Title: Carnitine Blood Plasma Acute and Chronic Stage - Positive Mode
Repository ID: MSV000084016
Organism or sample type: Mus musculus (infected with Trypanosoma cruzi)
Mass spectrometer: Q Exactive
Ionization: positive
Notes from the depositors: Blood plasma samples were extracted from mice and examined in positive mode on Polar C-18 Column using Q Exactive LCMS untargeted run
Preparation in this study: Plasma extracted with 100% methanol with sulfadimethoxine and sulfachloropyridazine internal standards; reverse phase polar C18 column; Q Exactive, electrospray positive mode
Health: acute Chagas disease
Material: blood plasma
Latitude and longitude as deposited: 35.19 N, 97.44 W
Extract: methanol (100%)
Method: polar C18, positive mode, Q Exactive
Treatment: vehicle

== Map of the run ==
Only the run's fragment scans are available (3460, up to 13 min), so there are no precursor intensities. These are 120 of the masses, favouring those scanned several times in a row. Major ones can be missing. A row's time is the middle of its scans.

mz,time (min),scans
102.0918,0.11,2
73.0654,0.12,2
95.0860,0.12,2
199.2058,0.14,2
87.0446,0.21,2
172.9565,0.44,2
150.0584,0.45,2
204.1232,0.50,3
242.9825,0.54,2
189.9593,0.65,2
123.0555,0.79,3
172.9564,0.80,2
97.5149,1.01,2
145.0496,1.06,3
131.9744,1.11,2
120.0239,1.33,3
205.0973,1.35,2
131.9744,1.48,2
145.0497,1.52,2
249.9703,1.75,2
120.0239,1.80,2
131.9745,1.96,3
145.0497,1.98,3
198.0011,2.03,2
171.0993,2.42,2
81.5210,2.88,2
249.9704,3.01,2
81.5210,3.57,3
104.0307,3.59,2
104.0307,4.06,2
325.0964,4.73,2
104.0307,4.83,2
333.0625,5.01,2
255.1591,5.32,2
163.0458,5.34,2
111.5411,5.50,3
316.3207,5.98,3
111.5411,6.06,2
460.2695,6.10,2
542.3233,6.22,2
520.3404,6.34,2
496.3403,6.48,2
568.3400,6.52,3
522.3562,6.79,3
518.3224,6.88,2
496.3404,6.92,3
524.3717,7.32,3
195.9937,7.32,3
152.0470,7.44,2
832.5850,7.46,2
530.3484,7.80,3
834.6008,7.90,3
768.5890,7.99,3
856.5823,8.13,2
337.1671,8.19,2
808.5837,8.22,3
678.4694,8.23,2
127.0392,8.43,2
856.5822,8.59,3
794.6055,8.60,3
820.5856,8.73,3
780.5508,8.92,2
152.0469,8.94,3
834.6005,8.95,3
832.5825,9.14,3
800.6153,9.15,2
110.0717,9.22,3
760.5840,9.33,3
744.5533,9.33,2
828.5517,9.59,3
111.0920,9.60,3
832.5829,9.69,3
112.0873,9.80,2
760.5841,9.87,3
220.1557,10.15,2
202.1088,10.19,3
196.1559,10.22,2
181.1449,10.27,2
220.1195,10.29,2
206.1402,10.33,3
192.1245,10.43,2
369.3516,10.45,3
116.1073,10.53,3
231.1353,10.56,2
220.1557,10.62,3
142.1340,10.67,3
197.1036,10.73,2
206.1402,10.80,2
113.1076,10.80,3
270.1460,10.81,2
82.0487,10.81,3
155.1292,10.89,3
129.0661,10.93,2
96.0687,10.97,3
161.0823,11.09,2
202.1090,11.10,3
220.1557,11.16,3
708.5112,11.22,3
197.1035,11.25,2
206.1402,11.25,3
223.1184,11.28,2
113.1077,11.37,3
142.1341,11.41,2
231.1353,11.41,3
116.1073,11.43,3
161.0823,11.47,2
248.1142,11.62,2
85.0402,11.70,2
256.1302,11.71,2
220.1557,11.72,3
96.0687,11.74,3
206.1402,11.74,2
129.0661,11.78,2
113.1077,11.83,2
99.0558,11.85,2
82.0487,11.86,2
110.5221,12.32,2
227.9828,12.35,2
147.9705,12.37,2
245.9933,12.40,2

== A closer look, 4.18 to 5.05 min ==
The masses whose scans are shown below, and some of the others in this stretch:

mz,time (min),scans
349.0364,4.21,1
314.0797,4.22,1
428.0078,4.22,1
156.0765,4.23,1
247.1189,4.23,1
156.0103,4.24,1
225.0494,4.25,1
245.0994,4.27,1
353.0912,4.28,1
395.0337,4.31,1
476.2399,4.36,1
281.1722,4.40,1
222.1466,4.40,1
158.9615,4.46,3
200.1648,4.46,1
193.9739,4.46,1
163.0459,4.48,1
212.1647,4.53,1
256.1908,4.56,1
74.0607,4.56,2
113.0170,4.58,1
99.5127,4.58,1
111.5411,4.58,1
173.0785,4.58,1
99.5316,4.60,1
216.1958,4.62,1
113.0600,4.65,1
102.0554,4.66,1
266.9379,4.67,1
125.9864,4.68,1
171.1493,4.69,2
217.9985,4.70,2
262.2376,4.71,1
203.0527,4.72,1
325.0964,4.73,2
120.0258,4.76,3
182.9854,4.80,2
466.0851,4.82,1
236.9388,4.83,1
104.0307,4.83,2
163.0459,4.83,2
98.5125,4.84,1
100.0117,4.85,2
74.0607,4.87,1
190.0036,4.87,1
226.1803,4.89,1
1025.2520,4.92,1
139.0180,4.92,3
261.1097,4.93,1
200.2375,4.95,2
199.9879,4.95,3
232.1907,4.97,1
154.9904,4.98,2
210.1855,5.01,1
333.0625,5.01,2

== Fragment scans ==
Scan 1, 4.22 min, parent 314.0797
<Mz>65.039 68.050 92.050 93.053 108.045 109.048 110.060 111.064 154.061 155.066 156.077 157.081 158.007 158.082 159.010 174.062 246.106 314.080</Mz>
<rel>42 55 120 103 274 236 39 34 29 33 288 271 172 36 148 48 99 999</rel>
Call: Fragments with one fitting formula: 156.077 C6H10N3O2+, 154.061 C6H8N3O2+, 110.060 C6H8NO+, 108.045 C6H6NO+, 92.050 C6H6N+, 68.050 C4H6N+, 65.039 C5H5+.

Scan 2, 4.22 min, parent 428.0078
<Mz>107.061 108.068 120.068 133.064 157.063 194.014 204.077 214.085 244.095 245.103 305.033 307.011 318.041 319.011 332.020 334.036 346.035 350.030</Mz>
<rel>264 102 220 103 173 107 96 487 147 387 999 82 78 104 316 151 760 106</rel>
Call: Fragments with one fitting formula: 107.061 C6H7N2+.

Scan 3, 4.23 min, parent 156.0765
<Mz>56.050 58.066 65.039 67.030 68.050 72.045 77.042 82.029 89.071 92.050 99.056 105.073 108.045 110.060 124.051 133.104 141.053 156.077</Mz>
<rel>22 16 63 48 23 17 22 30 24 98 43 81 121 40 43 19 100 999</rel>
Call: Tentative composition C6H10N3O2+. Estimated probability 0.63.
Candidates for C6H9N3O2 [M+H]+, with the chance of each: 4-Amino-2,6-dimethoxypyrimidine, COc1cc(N)nc(OC)n1 0.10; other 0.90
Peak assignments: 56.050 = C3H6N+; 58.066 = C3H8N+; 65.039 = C5H5+; 67.030 = C3H3N2+; 68.050 = C4H6N+; 72.045 = C3H6NO+; 82.029 = C4H4NO+; 89.071 = C3H9N2O+; 99.056 = C4H7N2O+; 124.051 = C5H6N3O+; 141.053 = C5H7N3O2+•; 156.077 = C6H10N3O2+ (precursor)

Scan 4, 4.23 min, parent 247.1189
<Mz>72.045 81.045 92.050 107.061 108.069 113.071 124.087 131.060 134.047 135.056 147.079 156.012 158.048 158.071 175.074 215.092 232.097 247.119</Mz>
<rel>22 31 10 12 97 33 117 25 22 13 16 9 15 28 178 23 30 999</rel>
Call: Tentatively 4-N-(2,6-dimethoxypyrimidin-4-yl)benzene-1,4-diamine, COc1cc(Nc2ccc(N)cc2)nc(OC)n1 (C12H14N4O2, [M+H]+). Estimated probability 0.56.
Candidates for C12H14N4O2 [M+H]+, with the chance of each: 4-N-(2,6-dimethoxypyrimidin-4-yl)benzene-1,4-diamine, COc1cc(Nc2ccc(N)cc2)nc(OC)n1 0.56; other 0.44
Peak assignments: 72.045 = C3H6NO+; 81.045 = C4H5N2+; 92.050 = C6H6N+; 107.061 = C6H7N2+; 108.069 = C6H8N2+•; 113.071 = C5H9N2O+; 124.087 = C6H10N3+; 131.060 = C8H7N2+; 134.047 = C7H6N2O+•; 135.056 = C7H7N2O+; 158.071 = C9H8N3+; 175.074 = C9H9N3O+•; 232.097 = C11H12N4O2+•; 247.119 = C12H15N4O2+ (precursor)

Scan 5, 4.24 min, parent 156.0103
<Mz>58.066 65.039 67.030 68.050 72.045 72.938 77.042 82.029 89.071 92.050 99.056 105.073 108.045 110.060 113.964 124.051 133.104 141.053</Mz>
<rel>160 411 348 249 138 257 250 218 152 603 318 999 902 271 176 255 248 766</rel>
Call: Ion C6H6NO2S+, likely [M+H]+ of C6H5NO2S; structure open.

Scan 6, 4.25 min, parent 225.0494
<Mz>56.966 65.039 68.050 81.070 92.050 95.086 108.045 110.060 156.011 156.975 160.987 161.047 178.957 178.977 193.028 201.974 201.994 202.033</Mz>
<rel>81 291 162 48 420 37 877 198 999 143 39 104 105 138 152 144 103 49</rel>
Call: Fragments with one fitting formula: 110.060 C6H8NO+, 108.045 C6H6NO+, 92.050 C6H6N+, 68.050 C4H6N+, 65.039 C5H5+.

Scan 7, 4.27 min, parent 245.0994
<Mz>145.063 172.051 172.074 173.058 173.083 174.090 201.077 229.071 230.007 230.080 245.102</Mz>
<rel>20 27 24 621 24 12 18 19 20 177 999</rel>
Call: Ranked ion formulas (unconfirmed): C9H18NaO6+, score 0.11.

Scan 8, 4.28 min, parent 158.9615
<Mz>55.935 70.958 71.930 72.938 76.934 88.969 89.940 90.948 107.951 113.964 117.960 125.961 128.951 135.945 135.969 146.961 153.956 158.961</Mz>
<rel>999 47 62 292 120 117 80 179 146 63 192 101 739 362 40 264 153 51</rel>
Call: Reads as salt cluster ion. Estimated probability 0.80.

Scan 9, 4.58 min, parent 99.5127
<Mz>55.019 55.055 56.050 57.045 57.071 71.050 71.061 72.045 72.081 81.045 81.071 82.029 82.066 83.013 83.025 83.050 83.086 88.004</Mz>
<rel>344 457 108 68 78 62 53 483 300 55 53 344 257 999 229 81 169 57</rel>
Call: No annotation.

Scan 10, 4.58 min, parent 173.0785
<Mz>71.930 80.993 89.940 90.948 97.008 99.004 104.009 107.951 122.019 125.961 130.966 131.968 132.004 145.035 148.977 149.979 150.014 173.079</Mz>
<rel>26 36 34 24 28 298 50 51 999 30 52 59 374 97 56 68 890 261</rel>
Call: Ion formula C6H14NaO4+; adduct and structure open. This ion alone may not settle the call. Much of the strong signal is not assigned to this ion.

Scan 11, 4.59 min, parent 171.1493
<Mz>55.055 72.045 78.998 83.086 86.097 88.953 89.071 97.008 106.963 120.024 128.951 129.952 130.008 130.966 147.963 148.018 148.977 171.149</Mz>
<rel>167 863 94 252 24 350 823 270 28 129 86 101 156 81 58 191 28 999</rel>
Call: Tentatively 3-Cyclohexyl-1,1-dimethylurea, CN(C)C(=O)NC1CCCCC1 (C9H18N2O, [M+H]+). Estimated probability 0.54.
Candidates for C9H18N2O [M+H]+, with the chance of each: 3-Cyclohexyl-1,1-dimethylurea, CN(C)C(=O)NC1CCCCC1 0.54; other 0.46
Peak assignments: 55.055 = C4H7+; 72.045 = C3H6NO+; 83.086 = C6H11+; 89.071 = C3H9N2O+; 171.149 = C9H19N2O+ (precursor)

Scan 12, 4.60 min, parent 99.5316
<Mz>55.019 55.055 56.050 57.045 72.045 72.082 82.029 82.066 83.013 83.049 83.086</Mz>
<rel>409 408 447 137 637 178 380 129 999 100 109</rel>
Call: Unassigned.

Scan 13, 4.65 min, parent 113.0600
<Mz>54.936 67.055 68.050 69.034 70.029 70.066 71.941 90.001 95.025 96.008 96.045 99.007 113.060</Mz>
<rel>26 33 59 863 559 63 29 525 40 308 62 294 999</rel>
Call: Ion formula C6H9O2+; adduct and structure open.

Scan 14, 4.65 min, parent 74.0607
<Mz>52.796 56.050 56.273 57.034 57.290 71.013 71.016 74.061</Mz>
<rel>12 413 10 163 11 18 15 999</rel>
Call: Tentative composition C3H8NO+. Estimated probability 0.89.
Candidates for C3H7NO [M+H]+, with the chance of each: 2-aminoprop-2-en-1-ol, C=C(N)CO 0.15; N-Methylacetamide, CNC(C)=O 0.11; Propanamide, CCC(N)=O 0.09; 3-aminoprop-2-en-1-ol, NC=CCO 0.08; Aminoacetone, CC(=O)CN 0.07; other 0.50
Peak assignments: 56.050 = C3H6N+; 57.034 = C3H5O+; 74.061 = C3H8NO+ (precursor)

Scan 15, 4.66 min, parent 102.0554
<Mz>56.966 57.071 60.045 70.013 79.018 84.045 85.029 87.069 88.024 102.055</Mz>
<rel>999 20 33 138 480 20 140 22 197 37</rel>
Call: Tentative composition C4H8NO2+. Much of the strong signal is not assigned to this ion.

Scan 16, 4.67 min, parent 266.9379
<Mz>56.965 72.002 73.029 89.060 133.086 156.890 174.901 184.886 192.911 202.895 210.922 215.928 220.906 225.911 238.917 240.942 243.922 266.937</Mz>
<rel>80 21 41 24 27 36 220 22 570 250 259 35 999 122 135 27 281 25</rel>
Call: Reads as inorganic or metal-containing ion. Estimated probability 0.80.

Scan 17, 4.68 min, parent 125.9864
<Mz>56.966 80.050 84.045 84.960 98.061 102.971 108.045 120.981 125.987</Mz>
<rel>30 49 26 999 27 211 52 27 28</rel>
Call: Likely calcium adduct ion: CaC3H4NO2+. Estimated probability 0.65.

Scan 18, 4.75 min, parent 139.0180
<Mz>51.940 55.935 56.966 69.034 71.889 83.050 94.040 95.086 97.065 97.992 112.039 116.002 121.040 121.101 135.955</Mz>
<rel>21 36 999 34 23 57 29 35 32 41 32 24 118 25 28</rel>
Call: Likely calcium adduct ion: CaC4H7N2O+. Estimated probability 0.92.

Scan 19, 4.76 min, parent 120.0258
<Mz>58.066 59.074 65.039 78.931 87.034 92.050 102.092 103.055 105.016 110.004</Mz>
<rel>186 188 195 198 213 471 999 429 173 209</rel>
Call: Unassigned.

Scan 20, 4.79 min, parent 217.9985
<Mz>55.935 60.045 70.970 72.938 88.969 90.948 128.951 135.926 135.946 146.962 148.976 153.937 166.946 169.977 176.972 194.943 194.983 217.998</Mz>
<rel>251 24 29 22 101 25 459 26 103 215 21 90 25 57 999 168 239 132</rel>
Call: Reads as inorganic or metal-containing ion. Estimated probability 0.80.

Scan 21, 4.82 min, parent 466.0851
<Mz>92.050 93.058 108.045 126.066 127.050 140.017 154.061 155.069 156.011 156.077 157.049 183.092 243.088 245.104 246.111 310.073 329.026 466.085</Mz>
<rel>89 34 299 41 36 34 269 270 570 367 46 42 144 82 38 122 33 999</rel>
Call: Tentatively COc1cc(NS(=O)(=O)c2ccc(NS(=O)(=O)c3ccc(N)cc3)cc2)nc(OC)n1 (C18H19N5O6S2, [M+H]+). Estimated probability 0.65. Likely class: Benzene and substituted derivatives.
Candidates for C18H19N5O6S2 [M+H]+, with the chance of each: COc1cc(NS(=O)(=O)c2ccc(NS(=O)(=O)c3ccc(N)cc3)cc2)nc(OC)n1 0.65; COc1ncnc(NS(=O)(=O)c2ccc(NS(=O)(=O)c3ccc(N)cc3)cc2)c1OC 0.08; other 0.27
Peak assignments: 92.050 = C6H6N+; 108.045 = C6H6NO+; 126.066 = C5H8N3O+; 127.050 = C5H7N2O2+; 140.017 = C6H6NOS+; 154.061 = C6H8N3O2+; 155.069 = C6H9N3O2+•; 156.011 = C6H6NO2S+; 156.077 = C6H10N3O2+; 466.085 = C18H20N5O6S2+ (precursor)

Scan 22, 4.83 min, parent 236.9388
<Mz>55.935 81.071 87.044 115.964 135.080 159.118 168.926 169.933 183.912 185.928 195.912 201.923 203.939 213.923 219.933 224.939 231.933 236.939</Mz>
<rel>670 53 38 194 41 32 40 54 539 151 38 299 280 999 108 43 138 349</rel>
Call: Reads as inorganic or metal-containing ion. Estimated probability 0.80.

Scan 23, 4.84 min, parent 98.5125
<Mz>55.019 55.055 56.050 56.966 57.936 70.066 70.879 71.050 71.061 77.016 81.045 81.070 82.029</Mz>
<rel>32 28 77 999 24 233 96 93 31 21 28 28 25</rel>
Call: No annotation.

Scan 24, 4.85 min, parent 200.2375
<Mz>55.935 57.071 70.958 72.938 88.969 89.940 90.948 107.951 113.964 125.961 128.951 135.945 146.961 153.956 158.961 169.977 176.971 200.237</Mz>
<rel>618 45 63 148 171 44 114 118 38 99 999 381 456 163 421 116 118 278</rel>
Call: Tentative composition C13H30N+. The call may need more than this one scan. Much of the strong signal is not assigned to this ion.

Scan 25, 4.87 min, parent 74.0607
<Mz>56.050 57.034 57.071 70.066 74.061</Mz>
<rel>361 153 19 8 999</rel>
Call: Tentative composition C3H8NO+. Estimated probability 0.89.
Candidates for C3H7NO [M+H]+, with the chance of each: 2-aminoprop-2-en-1-ol, C=C(N)CO 0.15; N-Methylacetamide, CNC(C)=O 0.11; Propanamide, CCC(N)=O 0.09; 3-aminoprop-2-en-1-ol, NC=CCO 0.08; Aminoacetone, CC(=O)CN 0.07; other 0.50
Peak assignments: 56.050 = C3H6N+; 57.034 = C3H5O+; 74.061 = C3H8NO+ (precursor)

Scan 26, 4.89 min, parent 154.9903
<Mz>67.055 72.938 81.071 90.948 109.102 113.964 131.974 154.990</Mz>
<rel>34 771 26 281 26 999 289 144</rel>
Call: Reads as inorganic or metal-containing ion. Estimated probability 0.80.

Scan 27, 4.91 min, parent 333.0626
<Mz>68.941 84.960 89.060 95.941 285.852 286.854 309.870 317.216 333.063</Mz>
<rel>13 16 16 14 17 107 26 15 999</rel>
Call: Reads as inorganic or metal-containing ion. Estimated probability 0.80.

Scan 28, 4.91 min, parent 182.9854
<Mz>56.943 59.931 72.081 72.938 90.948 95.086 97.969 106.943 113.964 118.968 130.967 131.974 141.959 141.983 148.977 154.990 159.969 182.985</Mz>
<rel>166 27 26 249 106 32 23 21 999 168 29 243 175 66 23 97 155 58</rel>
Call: Reads as inorganic or metal-containing ion. Estimated probability 0.80.

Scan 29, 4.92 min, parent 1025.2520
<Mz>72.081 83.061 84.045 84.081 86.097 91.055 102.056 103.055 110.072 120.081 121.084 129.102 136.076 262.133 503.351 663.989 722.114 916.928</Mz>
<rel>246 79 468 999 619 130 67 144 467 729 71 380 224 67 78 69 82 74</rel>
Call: Fragments with one fitting formula: 120.081 C8H10N+, 110.072 C5H8N3+, 103.055 C8H7+, 102.056 C4H8NO2+, 91.055 C7H7+, 86.097 C5H12N+, 84.081 C5H10N+, 84.045 C4H6NO+, 83.061 C4H7N2+, 72.081 C4H10N+. Commonly read as 120.081 (phenylalanine immonium), 110.072 (histidine immonium), 86.097 (leucine or isoleucine immonium), though other structures fit.

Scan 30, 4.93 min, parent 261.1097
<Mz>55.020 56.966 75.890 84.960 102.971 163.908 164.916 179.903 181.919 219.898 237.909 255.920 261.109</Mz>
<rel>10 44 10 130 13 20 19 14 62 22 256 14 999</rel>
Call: Reads as inorganic or metal-containing ion. Estimated probability 0.80.

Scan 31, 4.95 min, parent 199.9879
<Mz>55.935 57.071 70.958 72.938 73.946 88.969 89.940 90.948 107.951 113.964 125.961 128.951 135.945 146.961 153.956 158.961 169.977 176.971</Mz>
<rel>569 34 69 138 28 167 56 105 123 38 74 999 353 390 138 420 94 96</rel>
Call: Reads as inorganic or metal-containing ion. Estimated probability 0.80.

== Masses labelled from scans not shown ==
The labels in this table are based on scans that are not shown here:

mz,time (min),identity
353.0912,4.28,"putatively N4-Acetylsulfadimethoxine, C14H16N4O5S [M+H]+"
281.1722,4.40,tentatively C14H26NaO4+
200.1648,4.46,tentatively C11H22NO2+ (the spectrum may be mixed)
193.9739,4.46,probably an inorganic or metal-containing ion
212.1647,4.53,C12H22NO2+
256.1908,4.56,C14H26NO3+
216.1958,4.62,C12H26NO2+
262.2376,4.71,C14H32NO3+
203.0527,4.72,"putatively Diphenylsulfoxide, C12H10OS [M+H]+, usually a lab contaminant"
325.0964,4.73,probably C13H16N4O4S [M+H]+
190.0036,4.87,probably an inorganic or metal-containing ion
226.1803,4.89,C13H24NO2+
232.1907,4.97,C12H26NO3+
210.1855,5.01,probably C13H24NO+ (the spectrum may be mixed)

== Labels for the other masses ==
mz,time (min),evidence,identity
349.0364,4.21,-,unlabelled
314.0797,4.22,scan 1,unlabelled
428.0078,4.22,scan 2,unlabelled
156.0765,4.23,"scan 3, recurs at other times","tentatively C6H10N3O2+ (perhaps background, or a peak's tail)"
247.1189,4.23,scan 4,"tentatively 4-N-(2,6-dimethoxypyrimidin-4-yl)benzene-1,4-diamine, C12H14N4O2 [M+H]+"
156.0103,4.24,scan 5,probably C6H5NO2S [M+H]+
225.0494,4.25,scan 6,unlabelled
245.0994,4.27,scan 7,unlabelled
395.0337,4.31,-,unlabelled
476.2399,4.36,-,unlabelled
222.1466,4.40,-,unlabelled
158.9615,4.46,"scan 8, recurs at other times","probably a salt cluster ion (perhaps background, or a peak's tail)"
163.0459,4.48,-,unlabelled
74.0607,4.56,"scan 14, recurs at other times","tentatively C3H8NO+ (perhaps background, or a peak's tail)"
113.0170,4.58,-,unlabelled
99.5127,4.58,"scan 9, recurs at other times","unlabelled (perhaps background, or a peak's tail)"
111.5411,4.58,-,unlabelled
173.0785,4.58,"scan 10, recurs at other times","probably C6H14NaO4+ (the spectrum may be mixed) (perhaps background, or a peak's tail)"
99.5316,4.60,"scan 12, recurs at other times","unlabelled (perhaps background, or a peak's tail)"
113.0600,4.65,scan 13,probably C6H9O2+
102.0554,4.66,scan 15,tentatively C4H8NO2+ (the spectrum may be mixed)
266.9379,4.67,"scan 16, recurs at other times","probably an inorganic or metal-containing ion (perhaps background, or a peak's tail)"
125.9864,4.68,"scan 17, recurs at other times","probably a calcium adduct ion (perhaps background, or a peak's tail)"
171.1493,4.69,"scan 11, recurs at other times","tentatively 3-Cyclohexyl-1,1-dimethylurea, C9H18N2O [M+H]+ (perhaps background, or a peak's tail)"
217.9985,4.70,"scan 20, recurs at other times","probably an inorganic or metal-containing ion (perhaps background, or a peak's tail)"
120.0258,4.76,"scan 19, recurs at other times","unlabelled (perhaps background, or a peak's tail)"
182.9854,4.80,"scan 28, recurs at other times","probably an inorganic or metal-containing ion (perhaps background, or a peak's tail)"
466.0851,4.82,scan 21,"tentatively COc1cc(NS(=O)(=O)c2ccc(NS(=O)(=O)c3ccc(N)cc3)cc2)nc(OC)n1, C18H19N5O6S2 [M+H]+, often an added standard"
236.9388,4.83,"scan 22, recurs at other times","probably an inorganic or metal-containing ion (perhaps background, or a peak's tail)"
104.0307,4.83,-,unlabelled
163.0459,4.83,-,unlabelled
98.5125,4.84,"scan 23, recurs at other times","unlabelled (perhaps background, or a peak's tail)"
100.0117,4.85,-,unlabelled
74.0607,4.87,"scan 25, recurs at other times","tentatively C3H8NO+ (perhaps background, or a peak's tail)"
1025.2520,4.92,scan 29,unlabelled
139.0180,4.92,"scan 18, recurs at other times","probably a calcium adduct ion (perhaps background, or a peak's tail)"
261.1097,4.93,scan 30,probably an inorganic or metal-containing ion
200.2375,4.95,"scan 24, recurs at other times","tentatively C13H30N+ (the spectrum may be mixed) (perhaps background, or a peak's tail)"
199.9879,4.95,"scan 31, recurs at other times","probably an inorganic or metal-containing ion (perhaps background, or a peak's tail)"
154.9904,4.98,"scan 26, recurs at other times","probably an inorganic or metal-containing ion (perhaps background, or a peak's tail)"
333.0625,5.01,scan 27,probably an inorganic or metal-containing ion